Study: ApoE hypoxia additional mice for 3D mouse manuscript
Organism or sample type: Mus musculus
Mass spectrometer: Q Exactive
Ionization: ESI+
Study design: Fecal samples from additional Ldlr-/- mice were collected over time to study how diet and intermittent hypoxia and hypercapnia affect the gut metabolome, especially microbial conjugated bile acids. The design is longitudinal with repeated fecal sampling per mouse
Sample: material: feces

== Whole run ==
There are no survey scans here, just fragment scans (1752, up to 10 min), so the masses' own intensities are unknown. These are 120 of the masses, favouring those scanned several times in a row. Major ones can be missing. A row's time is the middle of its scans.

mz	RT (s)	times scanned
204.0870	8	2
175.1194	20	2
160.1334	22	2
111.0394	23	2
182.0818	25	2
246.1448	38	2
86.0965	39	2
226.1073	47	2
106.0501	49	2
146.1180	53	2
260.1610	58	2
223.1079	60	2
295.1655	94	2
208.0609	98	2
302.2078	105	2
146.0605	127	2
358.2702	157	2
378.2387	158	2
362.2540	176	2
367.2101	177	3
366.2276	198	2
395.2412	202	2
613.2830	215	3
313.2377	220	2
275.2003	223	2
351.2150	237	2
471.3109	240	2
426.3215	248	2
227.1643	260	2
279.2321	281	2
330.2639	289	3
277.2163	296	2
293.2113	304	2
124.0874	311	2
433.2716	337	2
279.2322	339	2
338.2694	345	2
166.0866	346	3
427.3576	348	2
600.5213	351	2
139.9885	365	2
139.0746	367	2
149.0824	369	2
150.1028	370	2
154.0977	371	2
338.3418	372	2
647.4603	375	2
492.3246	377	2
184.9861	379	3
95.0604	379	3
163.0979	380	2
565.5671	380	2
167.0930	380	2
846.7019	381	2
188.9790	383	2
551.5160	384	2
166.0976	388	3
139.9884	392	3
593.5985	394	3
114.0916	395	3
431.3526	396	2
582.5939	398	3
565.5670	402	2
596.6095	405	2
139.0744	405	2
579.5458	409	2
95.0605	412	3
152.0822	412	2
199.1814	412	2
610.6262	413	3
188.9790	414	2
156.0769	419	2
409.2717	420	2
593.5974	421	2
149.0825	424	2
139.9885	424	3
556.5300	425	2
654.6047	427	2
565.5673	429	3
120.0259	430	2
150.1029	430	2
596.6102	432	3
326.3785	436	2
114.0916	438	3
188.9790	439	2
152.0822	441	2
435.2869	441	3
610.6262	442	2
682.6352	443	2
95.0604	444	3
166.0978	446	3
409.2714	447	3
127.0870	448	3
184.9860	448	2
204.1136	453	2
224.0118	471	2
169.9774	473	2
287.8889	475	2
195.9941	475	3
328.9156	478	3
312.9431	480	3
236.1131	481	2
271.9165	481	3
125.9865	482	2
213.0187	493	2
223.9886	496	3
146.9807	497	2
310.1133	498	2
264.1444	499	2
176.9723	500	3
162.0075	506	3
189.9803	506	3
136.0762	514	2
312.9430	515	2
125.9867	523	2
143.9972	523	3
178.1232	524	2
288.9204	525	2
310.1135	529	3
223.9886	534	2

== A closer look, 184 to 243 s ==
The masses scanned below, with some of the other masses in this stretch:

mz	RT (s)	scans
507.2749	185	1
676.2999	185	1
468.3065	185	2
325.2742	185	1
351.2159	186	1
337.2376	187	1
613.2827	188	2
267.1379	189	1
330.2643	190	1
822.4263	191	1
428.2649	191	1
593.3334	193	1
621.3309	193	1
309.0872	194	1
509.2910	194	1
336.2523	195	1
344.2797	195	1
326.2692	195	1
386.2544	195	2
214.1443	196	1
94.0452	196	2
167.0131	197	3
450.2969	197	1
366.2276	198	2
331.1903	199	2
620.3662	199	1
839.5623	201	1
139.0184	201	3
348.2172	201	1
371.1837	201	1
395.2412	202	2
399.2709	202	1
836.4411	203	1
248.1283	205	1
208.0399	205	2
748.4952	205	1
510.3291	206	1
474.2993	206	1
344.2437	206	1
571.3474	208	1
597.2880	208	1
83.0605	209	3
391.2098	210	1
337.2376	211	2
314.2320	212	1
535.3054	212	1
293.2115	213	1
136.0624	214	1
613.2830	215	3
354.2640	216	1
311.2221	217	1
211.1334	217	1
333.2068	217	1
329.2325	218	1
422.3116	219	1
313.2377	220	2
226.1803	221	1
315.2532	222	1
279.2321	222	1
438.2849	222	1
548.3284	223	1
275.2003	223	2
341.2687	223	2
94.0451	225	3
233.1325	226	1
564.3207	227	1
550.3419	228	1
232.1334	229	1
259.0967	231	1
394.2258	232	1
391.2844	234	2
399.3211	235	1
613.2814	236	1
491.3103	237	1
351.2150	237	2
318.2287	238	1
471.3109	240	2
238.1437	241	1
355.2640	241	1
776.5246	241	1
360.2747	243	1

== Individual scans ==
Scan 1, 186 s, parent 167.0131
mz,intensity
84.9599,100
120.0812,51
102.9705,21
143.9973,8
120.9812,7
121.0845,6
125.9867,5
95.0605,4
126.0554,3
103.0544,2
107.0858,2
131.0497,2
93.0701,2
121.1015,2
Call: Probably not a sample metabolite as such: calcium adduct ion, CaC5H7N2O2+. A better scan would help confirm this.

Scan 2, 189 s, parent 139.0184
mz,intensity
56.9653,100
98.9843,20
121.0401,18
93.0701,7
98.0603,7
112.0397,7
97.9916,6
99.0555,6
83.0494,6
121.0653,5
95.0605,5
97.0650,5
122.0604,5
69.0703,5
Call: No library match. No confident formula.

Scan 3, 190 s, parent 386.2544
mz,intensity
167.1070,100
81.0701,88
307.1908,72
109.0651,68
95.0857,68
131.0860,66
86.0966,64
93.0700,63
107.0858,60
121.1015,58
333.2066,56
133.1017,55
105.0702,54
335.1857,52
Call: Composition C20H36NO6+; not identified further.
Peaks:
333.2066 = C20H29O4+
307.1908 = C18H27O4+
167.1070 = C10H15O2+
133.1017 = C10H13+
131.0860 = C10H11+
121.1015 = C9H13+
109.0651 = C7H9O+
107.0858 = C8H11+
105.0702 = C8H9+
95.0857 = C7H11+
93.0700 = C7H9+
81.0701 = C6H9+

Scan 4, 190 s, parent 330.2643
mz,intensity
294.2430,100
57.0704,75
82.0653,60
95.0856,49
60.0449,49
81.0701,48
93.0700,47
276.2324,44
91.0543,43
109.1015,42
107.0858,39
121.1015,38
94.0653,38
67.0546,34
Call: Likely formula C18H35NO4 ([M+H]+, ion C18H36NO4+).
Peaks:
294.2430 = C18H32NO2+
276.2324 = C18H30NO+
121.1015 = C9H13+
109.1015 = C8H13+
107.0858 = C8H11+
95.0856 = C7H11+
94.0653 = C6H8N+
93.0700 = C7H9+
91.0543 = C7H7+
82.0653 = C5H8N+
81.0701 = C6H9+
67.0546 = C5H7+
60.0449 = C2H6NO+
57.0704 = C4H9+

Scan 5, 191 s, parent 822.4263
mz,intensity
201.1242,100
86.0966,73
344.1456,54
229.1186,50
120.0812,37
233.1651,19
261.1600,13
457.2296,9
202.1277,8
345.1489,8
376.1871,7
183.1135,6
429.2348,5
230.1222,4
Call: Likely formula C38H59N7O13 ([M+H]+, ion C38H60N7O13+). Likely class: Polypeptides.
Peaks:
376.1871 = C19H26N3O5+
344.1456 = C14H22N3O7+
261.1600 = C15H21N2O2+
233.1651 = C14H21N2O+
229.1186 = C10H17N2O4+
201.1242 = C9H17N2O3+
183.1135 = C9H15N2O2+
120.0812 = C8H10N+
86.0966 = C5H12N+

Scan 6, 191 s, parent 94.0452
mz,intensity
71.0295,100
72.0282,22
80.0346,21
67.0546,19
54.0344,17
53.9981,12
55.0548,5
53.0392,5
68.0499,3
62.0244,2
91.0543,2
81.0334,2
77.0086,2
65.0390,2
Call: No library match. No confident formula.

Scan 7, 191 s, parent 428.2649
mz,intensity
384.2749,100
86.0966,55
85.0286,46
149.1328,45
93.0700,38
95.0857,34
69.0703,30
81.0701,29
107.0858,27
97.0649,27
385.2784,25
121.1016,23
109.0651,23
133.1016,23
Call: Composition C22H38NO7+; not identified further.
Peaks:
384.2749 = C21H38NO5+
149.1328 = C11H17+
133.1016 = C10H13+
121.1016 = C9H13+
109.0651 = C7H9O+
107.0858 = C8H11+
97.0649 = C6H9O+
95.0857 = C7H11+
93.0700 = C7H9+
85.0286 = C4H5O2+
81.0701 = C6H9+
69.0703 = C5H9+

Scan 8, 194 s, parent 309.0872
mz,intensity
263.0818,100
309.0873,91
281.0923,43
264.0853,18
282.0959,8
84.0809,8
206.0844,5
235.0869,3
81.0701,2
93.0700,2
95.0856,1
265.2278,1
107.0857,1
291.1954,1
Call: Composition C17H13N2O4+; not identified further. Likely class: Harmala alkaloids.
Peaks:
309.0873 = C17H13N2O4+ precursor
281.0923 = C16H13N2O3+
263.0818 = C16H11N2O2+

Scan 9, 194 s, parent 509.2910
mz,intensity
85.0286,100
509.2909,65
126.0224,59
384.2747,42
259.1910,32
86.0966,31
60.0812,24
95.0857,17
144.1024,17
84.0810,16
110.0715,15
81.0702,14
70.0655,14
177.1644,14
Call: Likely formula C23H44N2O8S ([M+H]+, ion C23H45N2O8S+).
Peaks:
509.2909 = C23H45N2O8S+ precursor
384.2747 = C21H38NO5+
259.1910 = C14H27O4+
177.1644 = C13H21+
144.1024 = C7H14NO2+
126.0224 = C2H8NO3S+
95.0857 = C7H11+
86.0966 = C5H12N+
85.0286 = C4H5O2+
84.0810 = C5H10N+
81.0702 = C6H9+
70.0655 = C4H8N+
60.0812 = C3H10N+
Chance of each structure for C23H44N2O8S [M+H]+:
C[N+](C)(C)CC(CC(=O)[O-])OC(=O)CCCCCCCCCCCCC(=O)NCCS(=O)(=O)O (in silico) (0.22)
other (0.78)

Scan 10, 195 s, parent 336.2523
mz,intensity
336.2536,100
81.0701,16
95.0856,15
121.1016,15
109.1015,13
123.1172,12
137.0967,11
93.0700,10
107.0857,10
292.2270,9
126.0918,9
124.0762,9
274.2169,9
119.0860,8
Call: Composition C20H34NO3+; not identified further.
Peaks:
336.2536 = C20H34NO3+ precursor
292.2270 = C18H30NO2+
274.2169 = C18H28NO+
137.0967 = C9H13O+
123.1172 = C9H15+
121.1016 = C9H13+
119.0860 = C9H11+
109.1015 = C8H13+
107.0857 = C8H11+
95.0856 = C7H11+
93.0700 = C7H9+
81.0701 = C6H9+

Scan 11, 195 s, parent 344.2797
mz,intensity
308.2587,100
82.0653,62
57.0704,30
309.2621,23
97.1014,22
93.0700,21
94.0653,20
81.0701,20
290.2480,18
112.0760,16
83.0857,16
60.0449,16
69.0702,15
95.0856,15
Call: Composition C19H38NO4+; not identified further.
Peaks:
308.2587 = C19H34NO2+
290.2480 = C19H32NO+
112.0760 = C6H10NO+
97.1014 = C7H13+
95.0856 = C7H11+
94.0653 = C6H8N+
93.0700 = C7H9+
83.0857 = C6H11+
82.0653 = C5H8N+
81.0701 = C6H9+
69.0702 = C5H9+
60.0449 = C2H6NO+
57.0704 = C4H9+

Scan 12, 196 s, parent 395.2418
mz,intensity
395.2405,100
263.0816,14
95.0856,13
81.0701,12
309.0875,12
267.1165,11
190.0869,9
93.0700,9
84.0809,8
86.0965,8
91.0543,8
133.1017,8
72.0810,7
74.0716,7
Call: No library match. No confident formula. Small ions: 133.1017 C10H13+, 95.0856 C7H11+, 93.0700 C7H9+, 91.0543 C7H7+, 86.0965 C5H12N+, 84.0809 C5H10N+, 81.0701 C6H9+, 74.0716 C2H8N3+, 72.0810 C4H10N+. Possible markers: 91.0543 (benzyl or tropylium), 86.0965 (leucine or isoleucine immonium), 84.0809 (lysine or pipecolate immonium).

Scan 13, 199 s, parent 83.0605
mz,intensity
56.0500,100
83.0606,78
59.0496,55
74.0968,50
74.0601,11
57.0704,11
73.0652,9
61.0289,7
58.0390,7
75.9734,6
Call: Tentatively Fomepizole, Cc1cn[nH]c1 (C4H6N2, [M+H]+).

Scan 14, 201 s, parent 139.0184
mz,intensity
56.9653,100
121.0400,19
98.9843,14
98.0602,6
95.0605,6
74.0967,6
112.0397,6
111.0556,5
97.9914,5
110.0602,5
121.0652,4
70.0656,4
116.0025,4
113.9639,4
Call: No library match. No confident formula.

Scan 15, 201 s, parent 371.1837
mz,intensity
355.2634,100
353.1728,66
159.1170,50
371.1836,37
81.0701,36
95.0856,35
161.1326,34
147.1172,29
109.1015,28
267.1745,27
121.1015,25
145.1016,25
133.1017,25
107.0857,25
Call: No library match. No confident formula. Mass differences fit H2O to 353.1728. Small ions: 161.1326 C12H17+, 159.1170 C12H15+, 147.1172 C11H15+, 145.1016 C11H13+, 133.1017 C10H13+, 121.1015 C9H13+, 109.1015 C8H13+, 107.0857 C8H11+, 95.0856 C7H11+, 81.0701 C6H9+.

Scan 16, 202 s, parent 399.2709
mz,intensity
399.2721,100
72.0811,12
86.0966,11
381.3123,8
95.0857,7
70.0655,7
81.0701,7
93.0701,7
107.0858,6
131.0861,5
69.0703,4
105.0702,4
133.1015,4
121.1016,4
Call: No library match. No confident formula. Small ions: 133.1015 C10H13+, 131.0861 C10H11+, 121.1016 C9H13+, 107.0858 C8H11+, 105.0702 C8H9+, 95.0857 C7H11+, 93.0701 C7H9+, 86.0966 C5H12N+, 81.0701 C6H9+, 72.0811 C4H10N+, 70.0655 C4H8N+, 69.0703 C5H9+. Possible markers: 86.0966 (leucine or isoleucine immonium), 70.0655 (proline immonium).

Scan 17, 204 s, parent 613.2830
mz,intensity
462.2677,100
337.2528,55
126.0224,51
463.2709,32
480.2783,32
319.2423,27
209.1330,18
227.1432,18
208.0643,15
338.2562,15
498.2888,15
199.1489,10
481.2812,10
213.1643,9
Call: Composition C26H49N2O10S2+; not identified further.
Peaks:
227.1432 = C16H19O+
213.1643 = C16H21+
208.0643 = C7H14NO4S+
199.1489 = C15H19+
126.0224 = C2H8NO3S+

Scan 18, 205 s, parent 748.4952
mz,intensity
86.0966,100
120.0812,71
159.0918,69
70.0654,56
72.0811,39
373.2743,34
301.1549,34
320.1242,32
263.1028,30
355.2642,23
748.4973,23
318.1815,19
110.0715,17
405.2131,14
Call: Likely formula C36H67N7O8 ([M+Na]+, ion C36H67N7NaO8+). This ion alone may not settle the call.
Peaks:
748.4973 = C36H67N7NaO8+ precursor
373.2743 = C24H37O3+
355.2642 = C24H35O2+
318.1815 = C17H24N3O3+
301.1549 = C17H21N2O3+
159.0918 = C10H11N2+
120.0812 = C8H10N+
110.0715 = C5H8N3+
86.0966 = C5H12N+
72.0811 = C4H10N+
70.0654 = C4H8N+

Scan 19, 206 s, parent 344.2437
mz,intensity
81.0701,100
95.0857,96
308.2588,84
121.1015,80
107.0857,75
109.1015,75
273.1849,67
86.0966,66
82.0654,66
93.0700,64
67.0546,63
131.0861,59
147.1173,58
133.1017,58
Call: Best ion formula, uncertain: C18H34NO5+.
Peaks:
273.1849 = C18H25O2+
147.1173 = C11H15+
133.1017 = C10H13+
131.0861 = C10H11+
121.1015 = C9H13+
109.1015 = C8H13+
107.0857 = C8H11+
95.0857 = C7H11+
93.0700 = C7H9+
86.0966 = C5H12N+
82.0654 = C5H8N+
81.0701 = C6H9+
67.0546 = C5H7+

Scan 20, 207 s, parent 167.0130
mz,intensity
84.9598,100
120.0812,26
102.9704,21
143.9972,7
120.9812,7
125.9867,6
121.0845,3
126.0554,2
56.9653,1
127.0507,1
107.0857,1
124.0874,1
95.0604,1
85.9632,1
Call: Probably not a sample metabolite as such: calcium adduct ion, CaC5H7N2O2+.

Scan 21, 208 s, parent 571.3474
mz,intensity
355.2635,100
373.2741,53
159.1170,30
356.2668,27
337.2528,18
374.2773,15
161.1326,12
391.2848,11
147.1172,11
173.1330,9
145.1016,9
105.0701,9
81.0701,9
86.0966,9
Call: Likely formula C30H50O10 ([M+H]+, ion C30H51O10+). Some main peaks are unassigned, so the spectrum may be mixed.

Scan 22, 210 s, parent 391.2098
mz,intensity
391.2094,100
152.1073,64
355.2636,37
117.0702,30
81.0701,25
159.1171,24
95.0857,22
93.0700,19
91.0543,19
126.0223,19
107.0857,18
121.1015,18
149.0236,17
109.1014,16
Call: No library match. No confident formula. Small ions: 159.1171 C12H15+, 152.1073 C9H14NO+, 121.1015 C9H13+, 117.0702 C9H9+, 109.1014 C8H13+, 107.0857 C8H11+, 95.0857 C7H11+, 93.0700 C7H9+, 91.0543 C7H7+, 81.0701 C6H9+. Possible markers: 91.0543 (benzyl or tropylium).

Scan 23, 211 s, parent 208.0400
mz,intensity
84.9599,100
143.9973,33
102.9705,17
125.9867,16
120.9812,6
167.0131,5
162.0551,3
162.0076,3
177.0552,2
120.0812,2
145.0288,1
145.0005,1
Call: Probably not a sample metabolite as such: calcium adduct ion, CaC7H10N3O2+.

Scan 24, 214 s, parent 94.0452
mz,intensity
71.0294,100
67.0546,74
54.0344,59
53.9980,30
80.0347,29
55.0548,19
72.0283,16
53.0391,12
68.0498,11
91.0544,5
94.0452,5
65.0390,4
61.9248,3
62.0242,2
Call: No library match. No confident formula.

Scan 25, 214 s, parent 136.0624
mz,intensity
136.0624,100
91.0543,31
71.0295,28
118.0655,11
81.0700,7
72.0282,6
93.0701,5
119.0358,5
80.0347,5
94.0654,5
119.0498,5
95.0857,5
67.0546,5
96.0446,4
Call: Best ion formula, uncertain: C5H6N5+.

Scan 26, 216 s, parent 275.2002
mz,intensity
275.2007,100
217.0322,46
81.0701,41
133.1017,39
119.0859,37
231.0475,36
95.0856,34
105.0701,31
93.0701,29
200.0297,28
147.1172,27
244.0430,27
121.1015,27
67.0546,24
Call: Composition C18H27O2+; not identified further. Likely class: Fatty Acyls. Possibly formed in the source.
Peaks:
275.2007 = C18H27O2+ precursor
147.1172 = C11H15+
133.1017 = C10H13+
121.1015 = C9H13+
119.0859 = C9H11+
105.0701 = C8H9+
95.0856 = C7H11+
93.0701 = C7H9+
81.0701 = C6H9+
67.0546 = C5H7+

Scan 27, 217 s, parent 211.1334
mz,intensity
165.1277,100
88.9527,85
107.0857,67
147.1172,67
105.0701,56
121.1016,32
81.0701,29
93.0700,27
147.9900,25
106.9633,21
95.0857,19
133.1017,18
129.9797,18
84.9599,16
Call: Likely formula C12H18O3 ([M+H]+, ion C12H19O3+).
Peaks:
165.1277 = C11H17O+
147.1172 = C11H15+
133.1017 = C10H13+
121.1016 = C9H13+
107.0857 = C8H11+
105.0701 = C8H9+
95.0857 = C7H11+
93.0700 = C7H9+
81.0701 = C6H9+

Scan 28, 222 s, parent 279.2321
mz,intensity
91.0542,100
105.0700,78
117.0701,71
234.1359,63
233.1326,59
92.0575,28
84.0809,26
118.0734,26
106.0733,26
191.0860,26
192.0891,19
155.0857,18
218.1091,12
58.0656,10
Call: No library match. No confident formula. Small ions: 105.0700 C8H9+, 91.0542 C7H7+, 58.0656 C3H8N+. Possible markers: 91.0542 (benzyl or tropylium).

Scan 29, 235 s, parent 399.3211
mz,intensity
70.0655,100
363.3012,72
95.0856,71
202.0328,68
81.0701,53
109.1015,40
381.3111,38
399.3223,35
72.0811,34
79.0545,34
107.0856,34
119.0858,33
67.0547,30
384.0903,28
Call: Likely formula C22H42N2O4 ([M+H]+, ion C22H43N2O4+).
Peaks:
399.3223 = C22H43N2O4+ precursor
381.3111 = C22H41N2O3+
363.3012 = C22H39N2O2+
119.0858 = C9H11+
109.1015 = C8H13+
107.0856 = C8H11+
95.0856 = C7H11+
81.0701 = C6H9+
79.0545 = C6H7+
72.0811 = C4H10N+
70.0655 = C4H8N+
67.0547 = C5H7+

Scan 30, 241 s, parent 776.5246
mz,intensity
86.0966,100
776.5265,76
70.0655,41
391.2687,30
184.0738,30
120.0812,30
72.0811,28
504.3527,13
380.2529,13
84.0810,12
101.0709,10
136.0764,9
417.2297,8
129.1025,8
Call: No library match. No confident formula. Small ions: 136.0764 C8H10NO+, 129.1025 C6H13N2O+, 120.0812 C8H10N+, 101.0709 C4H9N2O+, 86.0966 C5H12N+, 84.0810 C5H10N+, 72.0811 C4H10N+, 70.0655 C4H8N+. Possible markers: 120.0812 (phenylalanine immonium), 70.0655 (proline immonium).

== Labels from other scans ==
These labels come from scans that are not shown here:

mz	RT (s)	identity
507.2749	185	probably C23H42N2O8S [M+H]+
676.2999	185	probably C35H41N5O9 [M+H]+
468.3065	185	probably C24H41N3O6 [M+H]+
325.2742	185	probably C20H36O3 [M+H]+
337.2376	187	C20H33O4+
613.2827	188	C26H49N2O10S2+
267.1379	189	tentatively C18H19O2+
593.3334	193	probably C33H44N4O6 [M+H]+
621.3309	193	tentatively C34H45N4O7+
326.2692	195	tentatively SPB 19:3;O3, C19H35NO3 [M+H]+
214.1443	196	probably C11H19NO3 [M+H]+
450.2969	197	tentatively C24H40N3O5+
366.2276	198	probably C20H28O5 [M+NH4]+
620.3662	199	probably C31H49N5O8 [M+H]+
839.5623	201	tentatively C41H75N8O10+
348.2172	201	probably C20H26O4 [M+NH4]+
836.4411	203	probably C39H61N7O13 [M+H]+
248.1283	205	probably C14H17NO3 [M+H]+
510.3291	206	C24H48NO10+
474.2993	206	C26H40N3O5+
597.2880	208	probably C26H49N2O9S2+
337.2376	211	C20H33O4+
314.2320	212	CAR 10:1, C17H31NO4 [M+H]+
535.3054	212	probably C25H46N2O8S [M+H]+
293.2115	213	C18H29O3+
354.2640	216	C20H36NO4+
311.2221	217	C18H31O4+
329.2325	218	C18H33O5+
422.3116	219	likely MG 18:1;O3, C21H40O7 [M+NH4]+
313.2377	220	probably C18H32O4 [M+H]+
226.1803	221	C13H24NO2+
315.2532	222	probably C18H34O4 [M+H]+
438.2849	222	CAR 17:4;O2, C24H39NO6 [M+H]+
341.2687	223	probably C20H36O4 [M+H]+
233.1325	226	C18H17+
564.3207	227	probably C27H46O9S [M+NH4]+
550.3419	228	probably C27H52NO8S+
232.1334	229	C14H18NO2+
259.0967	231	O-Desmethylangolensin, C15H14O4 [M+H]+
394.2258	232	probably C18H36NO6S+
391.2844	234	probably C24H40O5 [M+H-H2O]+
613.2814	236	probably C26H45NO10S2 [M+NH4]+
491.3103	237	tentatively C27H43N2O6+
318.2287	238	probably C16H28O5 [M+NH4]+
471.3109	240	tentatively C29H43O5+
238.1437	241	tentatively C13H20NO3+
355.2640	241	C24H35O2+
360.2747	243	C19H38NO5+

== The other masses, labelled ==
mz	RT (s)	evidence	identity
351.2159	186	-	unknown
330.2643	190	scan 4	probably C18H35NO4 [M+H]+
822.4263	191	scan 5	probably C38H59N7O13 [M+H]+
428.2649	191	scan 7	C22H38NO7+
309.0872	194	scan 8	C17H13N2O4+
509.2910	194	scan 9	probably C23H44N2O8S [M+H]+
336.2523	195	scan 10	C20H34NO3+
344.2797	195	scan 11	C19H38NO4+
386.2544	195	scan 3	C20H36NO6+
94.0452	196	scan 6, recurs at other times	unknown (perhaps background, or a peak's tail)
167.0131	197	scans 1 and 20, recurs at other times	probably a calcium adduct ion (perhaps background, or a peak's tail)
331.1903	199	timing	probably [M+H-H2O]+ of the molecule that gives 366.2276 (C20H28O5)
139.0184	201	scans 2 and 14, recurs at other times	unknown (perhaps background, or a peak's tail)
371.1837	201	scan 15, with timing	probably [M+Na]+ of the molecule that gives 366.2276 (C20H28O5)
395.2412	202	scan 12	unknown
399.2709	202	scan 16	unknown
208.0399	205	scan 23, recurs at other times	probably a calcium adduct ion (perhaps background, or a peak's tail)
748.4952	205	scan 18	probably C36H67N7O8 [M+Na]+
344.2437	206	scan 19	tentatively C18H34NO5+
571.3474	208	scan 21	probably C30H50O10 [M+H]+ (the spectrum may be mixed)
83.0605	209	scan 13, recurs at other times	tentatively Fomepizole, C4H6N2 [M+H]+ (perhaps background, or a peak's tail)
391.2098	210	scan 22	unknown
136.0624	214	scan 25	tentatively C5H6N5+
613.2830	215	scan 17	C26H49N2O10S2+
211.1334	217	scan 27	probably C12H18O3 [M+H]+
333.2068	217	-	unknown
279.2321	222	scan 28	unknown
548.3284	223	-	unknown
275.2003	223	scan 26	C18H27O2+
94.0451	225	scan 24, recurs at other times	unknown (perhaps background, or a peak's tail)
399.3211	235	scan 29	probably C22H42N2O4 [M+H]+
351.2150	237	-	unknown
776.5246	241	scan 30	unknown

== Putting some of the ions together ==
- At 198 s, 3 masses probably come from one molecule, C20H28O5: 366.2276 [M+NH4]+, 371.1837 [M+Na]+ and 331.1903 [M+H-H2O]+.